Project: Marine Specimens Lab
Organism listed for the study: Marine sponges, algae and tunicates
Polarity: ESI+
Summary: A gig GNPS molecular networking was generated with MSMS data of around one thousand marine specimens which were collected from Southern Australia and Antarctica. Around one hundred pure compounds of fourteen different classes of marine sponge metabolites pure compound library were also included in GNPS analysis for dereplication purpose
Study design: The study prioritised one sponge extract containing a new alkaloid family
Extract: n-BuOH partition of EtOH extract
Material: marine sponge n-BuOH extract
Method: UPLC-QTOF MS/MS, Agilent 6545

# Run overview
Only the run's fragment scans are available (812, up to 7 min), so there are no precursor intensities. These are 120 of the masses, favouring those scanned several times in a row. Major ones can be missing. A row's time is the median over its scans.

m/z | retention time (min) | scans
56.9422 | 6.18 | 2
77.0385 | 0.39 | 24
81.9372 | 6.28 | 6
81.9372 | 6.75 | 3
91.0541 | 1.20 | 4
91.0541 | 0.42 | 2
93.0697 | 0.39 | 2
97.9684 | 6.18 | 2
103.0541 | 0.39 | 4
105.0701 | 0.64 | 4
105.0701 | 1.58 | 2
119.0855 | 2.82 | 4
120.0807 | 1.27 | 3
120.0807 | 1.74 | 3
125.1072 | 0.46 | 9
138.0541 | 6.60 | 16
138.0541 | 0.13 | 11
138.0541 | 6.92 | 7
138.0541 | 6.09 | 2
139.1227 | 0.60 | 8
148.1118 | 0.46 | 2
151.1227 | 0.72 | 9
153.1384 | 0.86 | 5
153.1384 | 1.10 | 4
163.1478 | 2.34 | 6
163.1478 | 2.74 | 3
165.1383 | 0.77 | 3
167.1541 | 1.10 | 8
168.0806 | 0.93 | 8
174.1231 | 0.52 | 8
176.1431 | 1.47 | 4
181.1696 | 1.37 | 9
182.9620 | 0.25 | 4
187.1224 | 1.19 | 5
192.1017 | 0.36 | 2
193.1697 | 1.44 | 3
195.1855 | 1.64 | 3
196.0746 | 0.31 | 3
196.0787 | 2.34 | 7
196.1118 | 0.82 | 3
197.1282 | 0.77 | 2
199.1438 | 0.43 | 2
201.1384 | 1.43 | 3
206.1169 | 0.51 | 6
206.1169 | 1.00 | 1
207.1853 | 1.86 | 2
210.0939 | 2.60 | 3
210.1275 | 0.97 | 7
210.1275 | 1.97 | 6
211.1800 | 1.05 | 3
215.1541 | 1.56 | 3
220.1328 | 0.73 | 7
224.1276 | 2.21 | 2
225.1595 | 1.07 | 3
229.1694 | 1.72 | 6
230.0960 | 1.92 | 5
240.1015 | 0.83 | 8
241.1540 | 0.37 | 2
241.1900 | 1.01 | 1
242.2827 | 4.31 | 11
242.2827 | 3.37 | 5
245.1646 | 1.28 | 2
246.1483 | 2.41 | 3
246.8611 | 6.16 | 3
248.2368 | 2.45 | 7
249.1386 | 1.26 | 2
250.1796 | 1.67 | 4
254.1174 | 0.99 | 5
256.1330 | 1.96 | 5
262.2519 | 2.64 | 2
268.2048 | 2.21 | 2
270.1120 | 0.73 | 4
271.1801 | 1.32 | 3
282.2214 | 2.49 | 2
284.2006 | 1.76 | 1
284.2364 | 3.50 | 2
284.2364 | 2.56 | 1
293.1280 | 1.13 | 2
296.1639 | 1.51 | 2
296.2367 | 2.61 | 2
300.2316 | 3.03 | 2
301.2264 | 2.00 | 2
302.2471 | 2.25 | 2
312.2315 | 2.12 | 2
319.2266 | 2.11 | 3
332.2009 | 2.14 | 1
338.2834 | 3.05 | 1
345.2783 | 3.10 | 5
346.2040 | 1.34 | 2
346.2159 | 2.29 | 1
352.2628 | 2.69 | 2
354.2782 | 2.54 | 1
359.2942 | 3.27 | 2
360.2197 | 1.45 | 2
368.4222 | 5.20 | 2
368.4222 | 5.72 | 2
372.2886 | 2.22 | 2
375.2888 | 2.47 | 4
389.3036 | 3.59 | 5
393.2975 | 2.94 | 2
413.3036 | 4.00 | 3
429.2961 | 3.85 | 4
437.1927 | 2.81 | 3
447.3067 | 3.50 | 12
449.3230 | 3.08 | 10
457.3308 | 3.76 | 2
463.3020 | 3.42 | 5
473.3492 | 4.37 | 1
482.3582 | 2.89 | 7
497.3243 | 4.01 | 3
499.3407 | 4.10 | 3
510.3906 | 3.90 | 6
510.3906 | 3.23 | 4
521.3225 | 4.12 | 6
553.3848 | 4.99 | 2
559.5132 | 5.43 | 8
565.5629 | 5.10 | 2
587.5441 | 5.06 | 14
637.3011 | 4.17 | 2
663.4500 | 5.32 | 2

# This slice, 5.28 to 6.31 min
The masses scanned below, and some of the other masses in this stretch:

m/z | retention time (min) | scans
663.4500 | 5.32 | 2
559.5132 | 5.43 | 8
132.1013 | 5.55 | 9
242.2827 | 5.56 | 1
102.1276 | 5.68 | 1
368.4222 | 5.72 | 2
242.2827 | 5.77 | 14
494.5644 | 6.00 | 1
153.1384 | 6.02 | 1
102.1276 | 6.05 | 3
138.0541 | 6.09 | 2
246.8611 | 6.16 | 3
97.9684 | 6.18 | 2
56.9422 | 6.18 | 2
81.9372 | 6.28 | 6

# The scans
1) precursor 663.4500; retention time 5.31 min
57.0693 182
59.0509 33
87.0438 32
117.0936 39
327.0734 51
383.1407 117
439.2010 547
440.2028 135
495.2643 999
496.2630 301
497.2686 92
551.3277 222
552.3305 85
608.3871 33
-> Likely Tris(2,4-di-tert-butylphenyl)phosphate, CC(C)(C)c1ccc(OP(=O)(Oc2ccc(C(C)(C)C)cc2C(C)(C)C)Oc2ccc(C(C)(C)C)cc2C(C)(C)C)c(C(C)(C)C)c1 (C42H63O4P, [M+H]+). (p = 0.82). Class: Organic phosphoric acids and derivatives.
Structure candidates for C42H63O4P [M+H]+, most likely first: Tris(2,4-di-tert-butylphenyl)phosphate, CC(C)(C)c1ccc(OP(=O)(Oc2ccc(C(C)(C)C)cc2C(C)(C)C)Oc2ccc(C(C)(C)C)cc2C(C)(C)C)c(C(C)(C)C)c1 (0.82); something else (0.18)
Fragment ions: 57.0693 C4H9+ from *C(C)(C)C; 383.1407 C22H24O4P+; 439.2010 C26H32O4P+; 495.2643 C30H40O4P+; 551.3277 C34H48O4P+

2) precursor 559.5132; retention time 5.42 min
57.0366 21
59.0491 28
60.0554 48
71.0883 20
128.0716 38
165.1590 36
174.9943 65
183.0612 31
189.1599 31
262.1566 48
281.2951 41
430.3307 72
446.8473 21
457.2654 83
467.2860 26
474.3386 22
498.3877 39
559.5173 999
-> Composition C34H68N2NaO2+; not identified further. This ion alone may not settle the call.

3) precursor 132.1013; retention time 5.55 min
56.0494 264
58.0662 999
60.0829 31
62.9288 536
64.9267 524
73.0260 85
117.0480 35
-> Composition C6H14NO2+; not identified further. (p = 1.00).
Structure candidates, most likely first: Beta-alanine betaine, C[N+](C)(C)CCC(=O)[O-] as [M]+ (0.26); Alanine betaine, CC(C(=O)[O-])[N+](C)(C)C as [M+H]+ (0.06); (3-hydroxy-2-oxopropyl)-trimethylazanium, C[N+](C)(C)CC(=O)CO as [M]+ (0.06); (2-methoxy-2-oxoethyl)-trimethylazanium, COC(=O)C[N+](C)(C)C as [M]+ (0.04); something else (0.58)
Fragment ions: 56.0494 C3H6N+ (C3H8O2 lost); 58.0662 C3H8N+ (C3H6O2 lost)

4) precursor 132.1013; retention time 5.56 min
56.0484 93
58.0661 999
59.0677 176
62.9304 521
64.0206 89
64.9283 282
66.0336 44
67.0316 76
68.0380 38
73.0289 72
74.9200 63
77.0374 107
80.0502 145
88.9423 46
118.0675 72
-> Composition C6H14NO2+; not identified further. (p = 1.00).
Structure candidates, most likely first: Beta-alanine betaine, C[N+](C)(C)CCC(=O)[O-] as [M]+ (0.26); Alanine betaine, CC(C(=O)[O-])[N+](C)(C)C as [M+H]+ (0.06); (3-hydroxy-2-oxopropyl)-trimethylazanium, C[N+](C)(C)CC(=O)CO as [M]+ (0.06); (2-methoxy-2-oxoethyl)-trimethylazanium, COC(=O)C[N+](C)(C)C as [M]+ (0.04); something else (0.58)
Fragment ions: 56.0484 C3H6N+ (C3H8O2 lost); 58.0661 C3H8N+ (C3H6O2 lost); 66.0336 C4H4N+; 73.0289 C3H5O2+ (C3H9N lost); 80.0502 C5H6N+

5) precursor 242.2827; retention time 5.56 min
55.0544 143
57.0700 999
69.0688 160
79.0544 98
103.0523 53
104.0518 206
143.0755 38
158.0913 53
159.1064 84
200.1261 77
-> Composition C16H36N+; not identified further. (p = 1.00).
Fragment ions: 55.0544 C4H7+; 57.0700 C4H9+; 69.0688 C5H9+

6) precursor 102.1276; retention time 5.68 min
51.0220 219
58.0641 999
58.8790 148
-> Likely Triethylamine, CCN(CC)CC (C6H15N, [M+H]+). (p = 0.76). Class: Organonitrogen compounds.
Structure candidates for C6H15N [M+H]+, most likely first: Triethylamine, CCN(CC)CC (0.76); something else (0.24)
Fragment ions: 58.0641 C3H8N+ (C3H8 lost)

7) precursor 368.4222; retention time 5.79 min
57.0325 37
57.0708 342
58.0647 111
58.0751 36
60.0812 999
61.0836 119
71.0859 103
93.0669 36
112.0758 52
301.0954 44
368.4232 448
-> Likely docosyl(trimethyl)azanium, CCCCCCCCCCCCCCCCCCCCCC[N+](C)(C)C or a close isomer (C25H54N, [M]+). (p = 0.76). Class: Organonitrogen compounds.
Fragment ions: 57.0708 C4H9+; 58.0647 C3H8N+; 60.0812 C3H10N+; 71.0859 C5H11+; 368.4232 precursor

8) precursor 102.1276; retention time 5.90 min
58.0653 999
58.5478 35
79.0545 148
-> Ion C6H16N+, likely [M+H]+ of C6H15N; structure open. A better scan would help confirm this. (p = 0.89).
Structure candidates for C6H15N [M+H]+, most likely first: Triethylamine, CCN(CC)CC (0.23); Dipropylamine, CCCNCCC (0.08); hexylamine, CCCCCCN (0.06); something else (0.63)
Fragment ions: 58.0653 C3H8N+ (C3H8 lost)

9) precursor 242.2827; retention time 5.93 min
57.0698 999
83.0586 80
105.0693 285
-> Composition C16H36N+; not identified further. (p = 1.00). Class: Organonitrogen compounds.
Fragment ions: 57.0698 C4H9+

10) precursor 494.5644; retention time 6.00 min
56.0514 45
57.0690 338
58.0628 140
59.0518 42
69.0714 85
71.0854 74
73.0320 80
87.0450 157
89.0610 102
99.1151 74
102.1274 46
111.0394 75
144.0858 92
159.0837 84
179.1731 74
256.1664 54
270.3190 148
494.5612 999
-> Best ion formula, uncertain: C34H72N+.

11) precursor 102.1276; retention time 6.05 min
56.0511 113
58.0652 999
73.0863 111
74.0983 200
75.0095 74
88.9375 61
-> Ion C6H16N+, likely [M+H]+ of C6H15N; structure open. (p = 0.84). Class: Organonitrogen compounds.
Structure candidates for C6H15N [M+H]+, most likely first: Triethylamine, CCN(CC)CC (0.21); 1,3-Dimethylbutylamine, CC(C)CC(C)N (0.12); hexylamine, CCCCCCN (0.10); Dipropylamine, CCCNCCC (0.04); N,N-dimethylbutylamine, CCCCN(C)C (0.04); something else (0.49)
Fragment ions: 58.0652 C3H8N+ (C3H8 lost)

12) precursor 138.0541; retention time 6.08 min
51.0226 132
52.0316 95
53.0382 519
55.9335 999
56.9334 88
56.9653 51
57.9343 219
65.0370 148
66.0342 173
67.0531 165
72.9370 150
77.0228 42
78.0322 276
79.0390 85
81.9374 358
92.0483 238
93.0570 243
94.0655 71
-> Composition C7H8NO2+; not identified further. Much of the strong signal is not assigned to this ion.

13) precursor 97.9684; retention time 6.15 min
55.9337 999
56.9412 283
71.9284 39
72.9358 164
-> Likely inorganic or metal-containing ion. (p = 0.80)

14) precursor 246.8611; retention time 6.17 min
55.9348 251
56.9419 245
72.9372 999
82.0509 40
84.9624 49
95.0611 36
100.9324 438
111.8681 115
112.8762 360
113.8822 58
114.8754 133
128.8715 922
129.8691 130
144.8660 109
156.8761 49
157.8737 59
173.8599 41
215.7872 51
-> Likely inorganic or metal-containing ion. (p = 0.80)

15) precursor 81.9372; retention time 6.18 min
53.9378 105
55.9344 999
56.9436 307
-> Likely inorganic or metal-containing ion. (p = 0.80)

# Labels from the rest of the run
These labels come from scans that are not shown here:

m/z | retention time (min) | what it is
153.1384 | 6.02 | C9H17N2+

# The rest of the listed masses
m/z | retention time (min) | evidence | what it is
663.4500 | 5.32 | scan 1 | likely Tris(2,4-di-tert-butylphenyl)phosphate, C42H63O4P [M+H]+, usually a lab contaminant
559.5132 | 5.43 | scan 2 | probably C34H68N2NaO2+
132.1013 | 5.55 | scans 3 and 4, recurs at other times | C6H14NO2+ (perhaps background, or a peak's tail)
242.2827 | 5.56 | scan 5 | C16H36N+
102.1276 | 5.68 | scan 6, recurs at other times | likely Triethylamine, C6H15N [M+H]+, usually a lab contaminant (perhaps background, or a peak's tail)
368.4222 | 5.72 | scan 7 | likely docosyl(trimethyl)azanium or an isomer, C25H54N [M]+, usually a lab contaminant
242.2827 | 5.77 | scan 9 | C16H36N+
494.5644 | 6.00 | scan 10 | tentatively C34H72N+
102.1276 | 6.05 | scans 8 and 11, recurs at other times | probably C6H15N [M+H]+ (perhaps background, or a peak's tail)
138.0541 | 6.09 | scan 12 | probably C7H8NO2+ (the spectrum may be mixed)
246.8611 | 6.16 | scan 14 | probably an inorganic or metal-containing ion
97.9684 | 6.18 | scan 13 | probably an inorganic or metal-containing ion
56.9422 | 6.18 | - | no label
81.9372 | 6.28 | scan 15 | probably an inorganic or metal-containing ion